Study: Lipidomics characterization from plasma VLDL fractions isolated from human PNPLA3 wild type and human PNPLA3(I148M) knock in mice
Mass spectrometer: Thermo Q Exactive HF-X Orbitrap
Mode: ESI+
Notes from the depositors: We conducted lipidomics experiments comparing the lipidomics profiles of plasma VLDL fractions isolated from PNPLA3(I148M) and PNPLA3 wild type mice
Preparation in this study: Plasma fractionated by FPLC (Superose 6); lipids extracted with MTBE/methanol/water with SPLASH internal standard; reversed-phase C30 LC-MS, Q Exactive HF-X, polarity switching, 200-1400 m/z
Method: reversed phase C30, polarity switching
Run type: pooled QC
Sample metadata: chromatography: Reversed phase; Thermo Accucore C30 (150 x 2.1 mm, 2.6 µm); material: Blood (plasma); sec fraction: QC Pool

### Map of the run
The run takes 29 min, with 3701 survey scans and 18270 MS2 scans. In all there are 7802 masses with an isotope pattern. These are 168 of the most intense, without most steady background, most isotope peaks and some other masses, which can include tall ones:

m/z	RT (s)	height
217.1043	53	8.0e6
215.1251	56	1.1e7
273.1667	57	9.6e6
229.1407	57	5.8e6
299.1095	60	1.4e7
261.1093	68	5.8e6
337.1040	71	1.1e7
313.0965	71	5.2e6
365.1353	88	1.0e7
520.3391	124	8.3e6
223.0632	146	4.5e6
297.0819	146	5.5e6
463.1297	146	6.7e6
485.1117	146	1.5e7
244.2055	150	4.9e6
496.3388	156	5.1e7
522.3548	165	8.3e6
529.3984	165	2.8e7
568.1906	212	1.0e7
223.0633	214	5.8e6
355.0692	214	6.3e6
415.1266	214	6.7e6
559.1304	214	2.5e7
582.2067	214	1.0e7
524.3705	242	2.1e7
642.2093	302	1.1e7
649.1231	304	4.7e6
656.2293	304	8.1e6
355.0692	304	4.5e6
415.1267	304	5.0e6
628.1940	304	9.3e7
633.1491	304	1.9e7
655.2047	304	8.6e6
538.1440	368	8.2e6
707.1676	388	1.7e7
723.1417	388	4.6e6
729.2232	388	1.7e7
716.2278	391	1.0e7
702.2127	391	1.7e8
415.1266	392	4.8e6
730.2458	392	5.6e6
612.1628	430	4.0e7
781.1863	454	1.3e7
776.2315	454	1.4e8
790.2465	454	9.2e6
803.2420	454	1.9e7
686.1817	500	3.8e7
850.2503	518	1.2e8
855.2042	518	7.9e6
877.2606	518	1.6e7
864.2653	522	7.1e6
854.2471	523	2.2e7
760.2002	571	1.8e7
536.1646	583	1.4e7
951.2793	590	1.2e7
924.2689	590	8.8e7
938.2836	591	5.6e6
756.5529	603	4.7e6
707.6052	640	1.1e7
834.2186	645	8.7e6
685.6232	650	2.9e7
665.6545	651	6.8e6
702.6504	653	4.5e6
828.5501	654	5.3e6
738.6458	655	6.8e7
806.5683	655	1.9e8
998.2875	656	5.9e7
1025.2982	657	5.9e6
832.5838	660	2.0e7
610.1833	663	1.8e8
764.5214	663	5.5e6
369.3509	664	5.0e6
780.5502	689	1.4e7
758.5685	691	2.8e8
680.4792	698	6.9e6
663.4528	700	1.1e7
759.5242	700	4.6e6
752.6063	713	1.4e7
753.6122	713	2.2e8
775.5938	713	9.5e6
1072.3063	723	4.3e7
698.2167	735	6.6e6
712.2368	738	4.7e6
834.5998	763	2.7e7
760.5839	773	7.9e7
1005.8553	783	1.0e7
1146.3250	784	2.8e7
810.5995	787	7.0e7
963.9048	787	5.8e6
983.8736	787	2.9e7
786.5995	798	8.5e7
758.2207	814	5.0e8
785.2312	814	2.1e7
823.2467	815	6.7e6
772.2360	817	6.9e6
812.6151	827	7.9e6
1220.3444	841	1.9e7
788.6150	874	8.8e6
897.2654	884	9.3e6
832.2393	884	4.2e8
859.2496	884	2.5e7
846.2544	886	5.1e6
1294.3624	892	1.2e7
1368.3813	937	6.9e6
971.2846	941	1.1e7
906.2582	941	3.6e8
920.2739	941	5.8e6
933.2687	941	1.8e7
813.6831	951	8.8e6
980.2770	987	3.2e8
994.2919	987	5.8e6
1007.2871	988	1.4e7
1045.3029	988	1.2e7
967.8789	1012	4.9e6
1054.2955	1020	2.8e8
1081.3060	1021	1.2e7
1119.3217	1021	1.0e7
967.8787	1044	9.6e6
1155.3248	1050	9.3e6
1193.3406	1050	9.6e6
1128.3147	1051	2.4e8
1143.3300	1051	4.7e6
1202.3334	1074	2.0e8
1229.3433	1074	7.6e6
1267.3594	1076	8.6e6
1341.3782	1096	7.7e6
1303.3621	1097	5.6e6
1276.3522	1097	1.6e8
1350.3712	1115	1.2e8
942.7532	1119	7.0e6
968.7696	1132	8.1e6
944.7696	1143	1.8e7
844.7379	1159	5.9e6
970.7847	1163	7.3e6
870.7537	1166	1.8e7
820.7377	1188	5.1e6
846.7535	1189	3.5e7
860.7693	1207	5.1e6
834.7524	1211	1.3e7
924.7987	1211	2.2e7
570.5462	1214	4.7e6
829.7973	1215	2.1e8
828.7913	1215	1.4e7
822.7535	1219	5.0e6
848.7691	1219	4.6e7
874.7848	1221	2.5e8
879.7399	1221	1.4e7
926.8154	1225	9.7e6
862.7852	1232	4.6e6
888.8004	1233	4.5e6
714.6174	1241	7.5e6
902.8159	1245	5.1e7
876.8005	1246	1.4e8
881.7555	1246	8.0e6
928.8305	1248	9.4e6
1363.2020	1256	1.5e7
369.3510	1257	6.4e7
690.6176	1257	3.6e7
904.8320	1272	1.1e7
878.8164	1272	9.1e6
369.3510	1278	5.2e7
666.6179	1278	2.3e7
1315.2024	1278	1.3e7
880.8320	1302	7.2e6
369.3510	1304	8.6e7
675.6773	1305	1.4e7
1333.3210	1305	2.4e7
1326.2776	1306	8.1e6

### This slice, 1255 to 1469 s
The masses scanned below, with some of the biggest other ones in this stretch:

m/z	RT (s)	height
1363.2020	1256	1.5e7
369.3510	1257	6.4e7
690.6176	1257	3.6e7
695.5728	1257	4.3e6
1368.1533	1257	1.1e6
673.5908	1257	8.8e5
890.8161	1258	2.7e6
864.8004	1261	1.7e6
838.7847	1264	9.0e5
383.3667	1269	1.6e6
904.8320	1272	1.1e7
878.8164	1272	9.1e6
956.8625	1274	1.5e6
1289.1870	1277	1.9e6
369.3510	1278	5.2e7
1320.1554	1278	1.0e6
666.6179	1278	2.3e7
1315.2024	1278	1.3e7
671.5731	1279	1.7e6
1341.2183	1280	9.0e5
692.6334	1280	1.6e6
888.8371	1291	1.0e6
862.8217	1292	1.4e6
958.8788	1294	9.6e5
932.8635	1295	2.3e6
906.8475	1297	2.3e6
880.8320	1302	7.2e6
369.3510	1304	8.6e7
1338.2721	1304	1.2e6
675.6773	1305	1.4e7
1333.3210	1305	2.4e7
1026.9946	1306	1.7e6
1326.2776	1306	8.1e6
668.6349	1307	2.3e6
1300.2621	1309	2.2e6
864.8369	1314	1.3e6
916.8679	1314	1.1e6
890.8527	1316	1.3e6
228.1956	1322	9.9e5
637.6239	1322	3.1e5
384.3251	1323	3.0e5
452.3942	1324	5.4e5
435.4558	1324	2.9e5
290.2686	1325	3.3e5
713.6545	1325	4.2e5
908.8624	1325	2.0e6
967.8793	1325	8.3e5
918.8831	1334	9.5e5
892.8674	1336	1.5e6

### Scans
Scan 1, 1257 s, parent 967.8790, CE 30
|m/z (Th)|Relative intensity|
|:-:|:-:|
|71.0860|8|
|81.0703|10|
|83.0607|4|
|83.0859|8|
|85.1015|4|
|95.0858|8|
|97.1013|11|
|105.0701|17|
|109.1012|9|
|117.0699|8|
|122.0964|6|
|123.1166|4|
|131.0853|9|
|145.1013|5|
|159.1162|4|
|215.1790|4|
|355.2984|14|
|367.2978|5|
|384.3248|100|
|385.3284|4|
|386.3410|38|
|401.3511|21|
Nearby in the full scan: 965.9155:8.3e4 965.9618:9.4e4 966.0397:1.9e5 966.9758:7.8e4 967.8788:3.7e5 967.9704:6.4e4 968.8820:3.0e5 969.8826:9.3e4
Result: Small ions: 145.1013 C11H13+, 131.0853 C10H11+, 122.0964 C8H12N+, 117.0699 C9H9+, 109.1012 C8H13+, 105.0701 C8H9+, 97.1013 C7H13+, 95.0858 C7H11+, 83.0859 C6H11+, 81.0703 C6H9+, 71.0860 C5H11+.

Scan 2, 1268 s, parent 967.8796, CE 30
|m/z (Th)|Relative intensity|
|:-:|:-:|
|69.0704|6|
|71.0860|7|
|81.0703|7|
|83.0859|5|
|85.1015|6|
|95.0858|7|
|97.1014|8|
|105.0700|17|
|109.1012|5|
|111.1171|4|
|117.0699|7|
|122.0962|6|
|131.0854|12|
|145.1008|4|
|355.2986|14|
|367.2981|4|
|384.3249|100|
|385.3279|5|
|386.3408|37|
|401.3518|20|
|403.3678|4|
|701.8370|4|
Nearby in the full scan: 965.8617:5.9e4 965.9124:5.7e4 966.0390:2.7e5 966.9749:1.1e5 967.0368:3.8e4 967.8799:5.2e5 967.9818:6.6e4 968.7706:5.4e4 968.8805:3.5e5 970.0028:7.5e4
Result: Small ions: 131.0854 C10H11+, 122.0962 C8H12N+, 117.0699 C9H9+, 109.1012 C8H13+, 105.0700 C8H9+, 97.1014 C7H13+, 95.0858 C7H11+, 85.1015 C6H13+, 83.0859 C6H11+, 81.0703 C6H9+, 71.0860 C5H11+, 69.0704 C5H9+.

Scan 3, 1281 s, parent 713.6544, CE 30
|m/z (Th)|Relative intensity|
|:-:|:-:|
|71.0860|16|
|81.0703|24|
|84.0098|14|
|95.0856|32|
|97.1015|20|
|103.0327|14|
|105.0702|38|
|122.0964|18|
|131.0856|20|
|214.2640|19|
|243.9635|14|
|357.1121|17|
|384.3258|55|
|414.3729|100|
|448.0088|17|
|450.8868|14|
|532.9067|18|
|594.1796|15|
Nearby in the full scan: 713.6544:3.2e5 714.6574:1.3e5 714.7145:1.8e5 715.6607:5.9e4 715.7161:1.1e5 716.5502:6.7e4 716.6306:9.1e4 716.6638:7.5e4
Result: Candidate ion formulas, none certain: C46H85N2O3+ 0.84. If right, neutral C46H84N2O3, [M+H]+. Assuming C46H85N2O3+: assigned product ions: 414.3729 C28H48NO+, 384.3258 C26H42NO+, 131.0856 C10H11+, 122.0964 C8H12N+, 105.0702 C8H9+, 97.1015 C7H13+, 95.0856 C7H11+, 81.0703 C6H9+, 71.0860 C5H11+.

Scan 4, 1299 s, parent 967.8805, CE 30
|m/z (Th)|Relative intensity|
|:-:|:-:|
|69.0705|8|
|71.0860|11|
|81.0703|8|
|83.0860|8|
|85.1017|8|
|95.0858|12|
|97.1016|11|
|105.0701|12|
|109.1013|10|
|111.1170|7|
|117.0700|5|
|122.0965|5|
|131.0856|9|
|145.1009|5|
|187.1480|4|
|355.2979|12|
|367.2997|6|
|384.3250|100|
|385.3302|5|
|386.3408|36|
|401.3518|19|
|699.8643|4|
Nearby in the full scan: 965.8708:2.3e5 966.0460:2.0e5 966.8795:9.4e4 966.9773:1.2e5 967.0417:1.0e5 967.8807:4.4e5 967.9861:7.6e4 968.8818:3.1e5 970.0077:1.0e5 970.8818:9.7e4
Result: Small ions: 145.1009 C11H13+, 131.0856 C10H11+, 122.0965 C8H12N+, 117.0700 C9H9+, 111.1170 C8H15+, 109.1013 C8H13+, 105.0701 C8H9+, 97.1016 C7H13+, 95.0858 C7H11+, 85.1017 C6H13+, 83.0860 C6H11+, 81.0703 C6H9+, 71.0860 C5H11+.

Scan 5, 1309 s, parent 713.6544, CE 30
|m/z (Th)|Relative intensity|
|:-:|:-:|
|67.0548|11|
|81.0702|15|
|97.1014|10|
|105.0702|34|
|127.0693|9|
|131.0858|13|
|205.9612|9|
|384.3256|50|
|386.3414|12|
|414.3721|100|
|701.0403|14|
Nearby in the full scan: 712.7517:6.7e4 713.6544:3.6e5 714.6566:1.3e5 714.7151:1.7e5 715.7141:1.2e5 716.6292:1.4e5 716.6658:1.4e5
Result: Small ions: 131.0858 C10H11+, 105.0702 C8H9+, 97.1014 C7H13+, 81.0702 C6H9+, 67.0548 C5H7+.

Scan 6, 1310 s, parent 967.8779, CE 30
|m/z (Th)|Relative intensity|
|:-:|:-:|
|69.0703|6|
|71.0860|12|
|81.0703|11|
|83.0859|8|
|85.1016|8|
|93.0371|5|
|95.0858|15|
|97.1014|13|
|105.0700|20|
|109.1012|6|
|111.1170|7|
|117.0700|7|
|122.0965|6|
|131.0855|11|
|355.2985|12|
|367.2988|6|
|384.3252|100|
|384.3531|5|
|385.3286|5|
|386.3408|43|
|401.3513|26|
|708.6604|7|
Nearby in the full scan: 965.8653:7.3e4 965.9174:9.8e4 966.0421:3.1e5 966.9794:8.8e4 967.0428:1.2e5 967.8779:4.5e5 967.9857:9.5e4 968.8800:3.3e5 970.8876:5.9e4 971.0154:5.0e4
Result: Small ions: 131.0855 C10H11+, 122.0965 C8H12N+, 117.0700 C9H9+, 111.1170 C8H15+, 109.1012 C8H13+, 105.0700 C8H9+, 97.1014 C7H13+, 95.0858 C7H11+, 85.1016 C6H13+, 83.0859 C6H11+, 81.0703 C6H9+, 71.0860 C5H11+, 69.0703 C5H9+.

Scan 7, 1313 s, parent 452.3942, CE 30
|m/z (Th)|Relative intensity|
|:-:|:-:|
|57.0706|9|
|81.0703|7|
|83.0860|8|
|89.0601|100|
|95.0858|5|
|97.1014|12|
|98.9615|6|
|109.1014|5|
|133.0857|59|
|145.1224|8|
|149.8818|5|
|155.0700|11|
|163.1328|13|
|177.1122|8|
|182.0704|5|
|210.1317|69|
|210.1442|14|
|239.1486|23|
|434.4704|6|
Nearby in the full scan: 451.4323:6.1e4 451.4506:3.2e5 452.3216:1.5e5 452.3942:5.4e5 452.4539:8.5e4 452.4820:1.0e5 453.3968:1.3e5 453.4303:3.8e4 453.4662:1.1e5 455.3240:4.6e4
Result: Ion C24H54NO6+, likely [M+NH4]+ of C24H50O6; structure open. A better scan would help confirm this.
Ranked candidates for C24H50O6 [M+NH4]+: CCCCCCCCCCCCCCOCCOCCOCCOCCOCCO, p=0.21 | CCCCCCCCCCOCCOCCOCCOCCOCCOCCCC, p=0.06 | not listed, p=0.73
Fragment ions: 239.1486 C10H23O6+ | 163.1328 C8H19O3+ | 155.0700 C8H11O3+ | 145.1224 C8H17O2+ | 109.1014 C8H13+ | 97.1014 C7H13+ | 95.0858 C7H11+ | 83.0860 C6H11+ | 81.0703 C6H9+ | 57.0706 C4H9+

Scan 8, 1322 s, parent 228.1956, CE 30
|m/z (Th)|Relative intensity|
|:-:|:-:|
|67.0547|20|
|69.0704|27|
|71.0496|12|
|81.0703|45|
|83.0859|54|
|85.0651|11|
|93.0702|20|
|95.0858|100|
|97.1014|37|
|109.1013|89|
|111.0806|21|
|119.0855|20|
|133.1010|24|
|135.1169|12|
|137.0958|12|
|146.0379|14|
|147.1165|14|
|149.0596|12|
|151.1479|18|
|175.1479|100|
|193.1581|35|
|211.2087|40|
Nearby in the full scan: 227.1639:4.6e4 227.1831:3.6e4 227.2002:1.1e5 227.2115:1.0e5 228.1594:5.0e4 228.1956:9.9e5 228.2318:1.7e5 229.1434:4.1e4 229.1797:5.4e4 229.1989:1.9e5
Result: Ion formula C13H26NO2+; adduct and structure open. Class: Fatty Acyls.
Fragment ions: 193.1581 C13H21O+ | 175.1479 C13H19+ | 151.1479 C11H19+ | 147.1165 C11H15+ | 135.1169 C10H15+ | 133.1010 C10H13+ | 119.0855 C9H11+ | 111.0806 C7H11O+ | 109.1013 C8H13+ | 97.1014 C7H13+ | 95.0858 C7H11+ | 93.0702 C7H9+ | 85.0651 C5H9O+ | 83.0859 C6H11+ | 81.0703 C6H9+ | 71.0496 C4H7O+ | 69.0704 C5H9+ | 67.0547 C5H7+

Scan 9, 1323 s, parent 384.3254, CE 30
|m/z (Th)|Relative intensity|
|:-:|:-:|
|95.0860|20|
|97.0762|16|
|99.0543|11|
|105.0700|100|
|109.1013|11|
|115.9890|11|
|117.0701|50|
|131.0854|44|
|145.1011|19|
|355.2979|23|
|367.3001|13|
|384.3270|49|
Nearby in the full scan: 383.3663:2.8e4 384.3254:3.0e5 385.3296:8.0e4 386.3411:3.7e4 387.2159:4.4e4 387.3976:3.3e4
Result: Ion formula C26H42NO+; adduct and structure open.
Fragment ions: 384.3270 C26H42NO+ precursor | 367.3001 C26H39O+ | 145.1011 C11H13+ | 131.0854 C10H11+ | 117.0701 C9H9+ | 109.1013 C8H13+ | 105.0700 C8H9+ | 95.0860 C7H11+

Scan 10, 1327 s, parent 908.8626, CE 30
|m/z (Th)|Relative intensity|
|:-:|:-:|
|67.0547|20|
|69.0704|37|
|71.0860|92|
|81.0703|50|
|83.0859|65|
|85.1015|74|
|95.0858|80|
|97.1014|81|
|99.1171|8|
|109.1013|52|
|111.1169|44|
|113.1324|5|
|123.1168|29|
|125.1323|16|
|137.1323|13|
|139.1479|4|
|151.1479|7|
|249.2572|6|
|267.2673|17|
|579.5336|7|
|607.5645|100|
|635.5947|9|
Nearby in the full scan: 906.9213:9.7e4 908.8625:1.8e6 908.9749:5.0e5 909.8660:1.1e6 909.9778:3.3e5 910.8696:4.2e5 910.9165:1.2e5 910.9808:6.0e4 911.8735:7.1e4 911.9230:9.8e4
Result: Lipid: TG 54:0 (C57H110O6, [M+NH4]+).
Fragment ions: 579.5336 C37H71O4+ | 249.2572 C18H33+ | 151.1479 C11H19+ | 137.1323 C10H17+ | 125.1323 C9H17+ | 123.1168 C9H15+ | 113.1324 C8H17+ | 111.1169 C8H15+ | 109.1013 C8H13+ | 99.1171 C7H15+ | 97.1014 C7H13+ | 95.0858 C7H11+ | 85.1015 C6H13+ | 83.0859 C6H11+ | 81.0703 C6H9+ | 71.0860 C5H11+ | 69.0704 C5H9+ | 67.0547 C5H7+

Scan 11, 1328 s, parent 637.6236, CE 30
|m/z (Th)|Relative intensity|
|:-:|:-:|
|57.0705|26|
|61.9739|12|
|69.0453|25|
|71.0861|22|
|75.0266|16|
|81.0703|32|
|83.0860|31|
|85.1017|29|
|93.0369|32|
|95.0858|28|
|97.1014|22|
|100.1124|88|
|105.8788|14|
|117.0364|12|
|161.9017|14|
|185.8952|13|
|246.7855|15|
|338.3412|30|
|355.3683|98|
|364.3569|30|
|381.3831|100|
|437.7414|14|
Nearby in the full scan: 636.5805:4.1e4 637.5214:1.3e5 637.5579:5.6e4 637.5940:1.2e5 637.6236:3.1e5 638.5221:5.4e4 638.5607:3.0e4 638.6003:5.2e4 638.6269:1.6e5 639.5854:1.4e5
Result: Ion C40H81N2O3+, likely [M+H]+ of C40H80N2O3; structure open. Class: Fatty Acyls.
Fragment ions: 381.3831 C24H49N2O+ | 364.3569 C24H46NO+ | 355.3683 C22H47N2O+ | 338.3412 C22H44NO+ | 100.1124 C6H14N+ | 97.1014 C7H13+ | 95.0858 C7H11+ | 85.1017 C6H13+ | 83.0860 C6H11+ | 81.0703 C6H9+ | 71.0861 C5H11+ | 69.0453 C3H5N2+ | 57.0705 C4H9+

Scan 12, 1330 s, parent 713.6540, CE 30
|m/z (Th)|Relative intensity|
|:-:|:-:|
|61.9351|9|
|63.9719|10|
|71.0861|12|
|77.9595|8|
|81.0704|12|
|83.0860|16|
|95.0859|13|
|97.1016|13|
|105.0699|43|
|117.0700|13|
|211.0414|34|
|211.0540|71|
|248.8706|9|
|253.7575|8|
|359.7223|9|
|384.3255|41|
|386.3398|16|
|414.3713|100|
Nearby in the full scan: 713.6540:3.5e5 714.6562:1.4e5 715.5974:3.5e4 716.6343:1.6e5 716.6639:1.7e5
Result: Small ions: 117.0700 C9H9+, 105.0699 C8H9+, 97.1016 C7H13+, 95.0859 C7H11+, 83.0860 C6H11+, 81.0704 C6H9+.

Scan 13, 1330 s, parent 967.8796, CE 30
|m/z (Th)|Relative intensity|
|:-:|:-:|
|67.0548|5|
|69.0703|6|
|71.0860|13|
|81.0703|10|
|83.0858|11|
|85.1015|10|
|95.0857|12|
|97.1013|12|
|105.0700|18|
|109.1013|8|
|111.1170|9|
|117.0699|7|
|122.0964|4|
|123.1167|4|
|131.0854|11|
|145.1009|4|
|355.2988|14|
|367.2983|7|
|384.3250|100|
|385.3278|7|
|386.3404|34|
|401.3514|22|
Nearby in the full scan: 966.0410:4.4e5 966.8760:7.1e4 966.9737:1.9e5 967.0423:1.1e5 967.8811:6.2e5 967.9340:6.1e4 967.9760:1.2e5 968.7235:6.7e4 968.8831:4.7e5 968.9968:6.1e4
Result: Small ions: 131.0854 C10H11+, 117.0699 C9H9+, 111.1170 C8H15+, 109.1013 C8H13+, 105.0700 C8H9+, 97.1013 C7H13+, 95.0857 C7H11+, 85.1015 C6H13+, 83.0858 C6H11+, 81.0703 C6H9+, 71.0860 C5H11+, 69.0703 C5H9+.

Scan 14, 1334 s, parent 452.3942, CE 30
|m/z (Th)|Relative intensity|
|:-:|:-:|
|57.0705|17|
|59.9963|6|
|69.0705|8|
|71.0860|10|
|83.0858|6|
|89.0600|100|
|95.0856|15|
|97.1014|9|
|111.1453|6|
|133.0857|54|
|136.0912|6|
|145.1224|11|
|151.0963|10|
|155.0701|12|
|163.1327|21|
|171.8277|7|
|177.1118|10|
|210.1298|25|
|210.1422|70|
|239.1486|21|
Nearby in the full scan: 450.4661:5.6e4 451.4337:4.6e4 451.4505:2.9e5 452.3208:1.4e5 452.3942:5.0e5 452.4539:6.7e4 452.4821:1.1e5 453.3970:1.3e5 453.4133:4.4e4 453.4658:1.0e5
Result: Ion C24H54NO6+, likely [M+NH4]+ of C24H50O6; structure open. Class: Organooxygen compounds. A better scan would help confirm this.
Ranked candidates for C24H50O6 [M+NH4]+: CCCCCCCCCCCCCCOCCOCCOCCOCCOCCO, p=0.28 | CCCCCCCCCCCCC(C)OCCOCCOCCOCCOCCO (in silico), p=0.06 | not listed, p=0.66
Fragment ions: 239.1486 C10H23O6+ | 163.1327 C8H19O3+ | 155.0701 C8H11O3+ | 151.0963 C6H15O4+ | 145.1224 C8H17O2+ | 97.1014 C7H13+ | 95.0856 C7H11+ | 83.0858 C6H11+ | 71.0860 C5H11+ | 69.0705 C5H9+ | 57.0705 C4H9+

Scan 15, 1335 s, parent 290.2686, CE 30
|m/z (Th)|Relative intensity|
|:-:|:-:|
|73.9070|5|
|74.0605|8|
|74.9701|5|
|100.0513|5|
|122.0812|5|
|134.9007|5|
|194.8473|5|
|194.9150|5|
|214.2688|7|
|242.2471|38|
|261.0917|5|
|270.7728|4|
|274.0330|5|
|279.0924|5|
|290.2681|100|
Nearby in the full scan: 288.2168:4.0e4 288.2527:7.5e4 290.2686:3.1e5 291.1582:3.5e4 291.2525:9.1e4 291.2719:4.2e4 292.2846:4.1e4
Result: Tentative composition C16H36NO3+.
Fragment ions: 290.2681 C16H36NO3+ precursor | 242.2471 C15H32NO+ | 122.0812 C4H12NO3+ | 74.0605 C3H8NO+

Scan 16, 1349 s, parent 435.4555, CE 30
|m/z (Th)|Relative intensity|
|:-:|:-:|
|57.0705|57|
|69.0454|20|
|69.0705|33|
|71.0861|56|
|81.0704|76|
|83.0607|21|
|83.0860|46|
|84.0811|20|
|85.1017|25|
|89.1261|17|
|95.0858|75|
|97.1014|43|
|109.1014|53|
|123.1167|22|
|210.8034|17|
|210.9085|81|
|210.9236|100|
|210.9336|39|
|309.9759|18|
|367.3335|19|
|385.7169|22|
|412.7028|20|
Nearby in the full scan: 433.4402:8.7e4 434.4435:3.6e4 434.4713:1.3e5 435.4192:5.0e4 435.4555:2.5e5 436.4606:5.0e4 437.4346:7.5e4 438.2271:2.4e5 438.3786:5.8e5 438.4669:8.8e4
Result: Small ions: 123.1167 C9H15+, 109.1014 C8H13+, 97.1014 C7H13+, 95.0858 C7H11+, 85.1017 C6H13+, 84.0811 C5H10N+, 83.0860 C6H11+, 83.0607 C4H7N2+, 81.0704 C6H9+.

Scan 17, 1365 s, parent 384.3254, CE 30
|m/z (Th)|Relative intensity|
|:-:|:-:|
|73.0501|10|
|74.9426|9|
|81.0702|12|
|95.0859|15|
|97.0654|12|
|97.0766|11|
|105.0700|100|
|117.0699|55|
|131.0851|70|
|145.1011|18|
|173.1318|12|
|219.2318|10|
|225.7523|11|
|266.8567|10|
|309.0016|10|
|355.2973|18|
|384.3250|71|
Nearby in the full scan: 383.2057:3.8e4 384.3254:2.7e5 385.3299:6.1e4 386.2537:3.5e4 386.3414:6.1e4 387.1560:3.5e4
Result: Ion formula C26H42NO+; adduct and structure open.
Fragment ions: 384.3250 C26H42NO+ precursor | 173.1318 C13H17+ | 145.1011 C11H13+ | 131.0851 C10H11+ | 117.0699 C9H9+ | 105.0700 C8H9+ | 97.0654 C6H9O+ | 95.0859 C7H11+ | 81.0702 C6H9+

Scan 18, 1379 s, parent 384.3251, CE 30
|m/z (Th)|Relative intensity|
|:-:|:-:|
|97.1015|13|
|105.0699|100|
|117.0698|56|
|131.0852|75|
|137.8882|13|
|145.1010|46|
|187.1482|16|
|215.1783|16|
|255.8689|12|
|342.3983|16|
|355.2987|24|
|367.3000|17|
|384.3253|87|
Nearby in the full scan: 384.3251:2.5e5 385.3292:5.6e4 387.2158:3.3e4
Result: Ion formula C26H42NO+; adduct and structure open.
Fragment ions: 384.3253 C26H42NO+ precursor | 367.3000 C26H39O+ | 187.1482 C14H19+ | 145.1010 C11H13+ | 131.0852 C10H11+ | 117.0698 C9H9+ | 105.0699 C8H9+ | 97.1015 C7H13+

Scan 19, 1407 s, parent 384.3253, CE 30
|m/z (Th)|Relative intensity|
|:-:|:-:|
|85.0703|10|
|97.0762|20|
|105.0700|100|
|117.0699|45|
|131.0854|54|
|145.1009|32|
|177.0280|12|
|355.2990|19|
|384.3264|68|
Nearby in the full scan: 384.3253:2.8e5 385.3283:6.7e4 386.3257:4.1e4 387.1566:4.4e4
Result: Ion formula C26H42NO+; adduct and structure open.
Fragment ions: 384.3264 C26H42NO+ precursor | 355.2990 C25H39O+ | 145.1009 C11H13+ | 131.0854 C10H11+ | 117.0699 C9H9+ | 105.0700 C8H9+

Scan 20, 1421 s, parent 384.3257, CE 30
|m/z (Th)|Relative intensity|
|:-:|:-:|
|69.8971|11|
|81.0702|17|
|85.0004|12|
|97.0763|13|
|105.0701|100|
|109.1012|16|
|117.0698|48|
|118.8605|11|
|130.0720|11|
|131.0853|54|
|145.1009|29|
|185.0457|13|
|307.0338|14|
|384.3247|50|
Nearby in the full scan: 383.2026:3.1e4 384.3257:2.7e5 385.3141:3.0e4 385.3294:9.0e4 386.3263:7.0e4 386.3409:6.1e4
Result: Ion formula C26H42NO+; adduct and structure open.
Fragment ions: 384.3247 C26H42NO+ precursor | 145.1009 C11H13+ | 131.0853 C10H11+ | 117.0698 C9H9+ | 109.1012 C8H13+ | 105.0701 C8H9+ | 81.0702 C6H9+

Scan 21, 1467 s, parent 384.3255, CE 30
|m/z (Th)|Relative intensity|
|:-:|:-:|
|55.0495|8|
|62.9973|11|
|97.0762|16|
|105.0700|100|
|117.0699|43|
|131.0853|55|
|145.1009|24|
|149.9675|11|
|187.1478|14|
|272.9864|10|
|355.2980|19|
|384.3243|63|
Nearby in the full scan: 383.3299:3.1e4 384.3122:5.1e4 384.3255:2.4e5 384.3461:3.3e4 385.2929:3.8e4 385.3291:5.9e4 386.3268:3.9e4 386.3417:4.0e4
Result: Ion formula C26H42NO+; adduct and structure open.
Fragment ions: 384.3243 C26H42NO+ precursor | 187.1478 C14H19+ | 145.1009 C11H13+ | 131.0853 C10H11+ | 117.0699 C9H9+ | 105.0700 C8H9+

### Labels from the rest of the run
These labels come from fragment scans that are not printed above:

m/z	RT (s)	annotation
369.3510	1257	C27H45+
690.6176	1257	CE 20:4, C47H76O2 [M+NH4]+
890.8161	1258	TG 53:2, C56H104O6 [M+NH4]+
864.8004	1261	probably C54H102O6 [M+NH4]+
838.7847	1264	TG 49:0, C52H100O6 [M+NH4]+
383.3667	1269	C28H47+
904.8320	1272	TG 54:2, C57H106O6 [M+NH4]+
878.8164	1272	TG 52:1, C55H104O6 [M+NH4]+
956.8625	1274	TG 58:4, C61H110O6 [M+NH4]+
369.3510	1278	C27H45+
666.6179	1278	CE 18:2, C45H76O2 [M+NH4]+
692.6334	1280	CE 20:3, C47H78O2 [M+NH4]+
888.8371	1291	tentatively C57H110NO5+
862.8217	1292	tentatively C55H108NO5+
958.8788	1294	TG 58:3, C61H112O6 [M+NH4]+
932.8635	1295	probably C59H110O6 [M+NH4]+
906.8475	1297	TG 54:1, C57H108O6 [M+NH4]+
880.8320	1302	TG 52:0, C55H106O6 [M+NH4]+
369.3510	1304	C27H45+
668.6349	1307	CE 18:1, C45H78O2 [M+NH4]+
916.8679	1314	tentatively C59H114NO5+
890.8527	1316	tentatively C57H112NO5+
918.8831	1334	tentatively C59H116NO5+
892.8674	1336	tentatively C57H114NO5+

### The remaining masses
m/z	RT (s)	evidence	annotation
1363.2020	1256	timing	probably [2M+NH4]+ of the molecule that gives 690.6176 (CE 20:4)
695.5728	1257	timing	probably [M+Na]+ of the molecule that gives 690.6176 (CE 20:4)
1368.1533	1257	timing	probably [2M+Na]+ of the molecule that gives 690.6176 (CE 20:4)
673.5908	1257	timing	probably [M+H]+ of the molecule that gives 690.6176 (CE 20:4)
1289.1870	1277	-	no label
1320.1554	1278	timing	probably [2M+Na]+ of the molecule that gives 666.6179 (CE 18:2)
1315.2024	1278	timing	probably [2M+NH4]+ of the molecule that gives 666.6179 (CE 18:2)
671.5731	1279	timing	probably [M+Na]+ of the molecule that gives 666.6179 (CE 18:2)
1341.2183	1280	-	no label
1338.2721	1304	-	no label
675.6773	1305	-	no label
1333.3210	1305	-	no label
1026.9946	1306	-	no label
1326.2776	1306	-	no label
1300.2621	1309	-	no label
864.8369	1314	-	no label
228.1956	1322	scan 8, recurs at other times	C13H26NO2+ (perhaps background, or a peak's tail)
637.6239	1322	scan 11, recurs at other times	probably C40H80N2O3 [M+H]+ (perhaps background, or a peak's tail)
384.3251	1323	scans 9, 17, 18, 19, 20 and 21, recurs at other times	C26H42NO+ (perhaps background, or a peak's tail)
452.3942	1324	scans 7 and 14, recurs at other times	probably C24H50O6 [M+NH4]+ (perhaps background, or a peak's tail)
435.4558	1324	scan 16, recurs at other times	no label (perhaps background, or a peak's tail)
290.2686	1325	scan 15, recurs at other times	tentatively C16H36NO3+ (perhaps background, or a peak's tail)
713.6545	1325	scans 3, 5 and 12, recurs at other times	no label (perhaps background, or a peak's tail)
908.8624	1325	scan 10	TG 54:0, C57H110O6 [M+NH4]+
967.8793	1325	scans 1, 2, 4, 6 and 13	no label

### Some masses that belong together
- At 1257 s, 5 masses probably come from one molecule, CE 20:4 (C47H76O2): 690.6176 [M+NH4]+, 673.5908 [M+H]+, 695.5728 [M+Na]+, 1368.1533 [2M+Na]+ and 1363.2020 [2M+NH4]+.
- At 1278 s, 4 masses probably come from one molecule, CE 18:2 (C45H76O2): 666.6179 [M+NH4]+, 671.5731 [M+Na]+, 1320.1554 [2M+Na]+ and 1315.2024 [2M+NH4]+.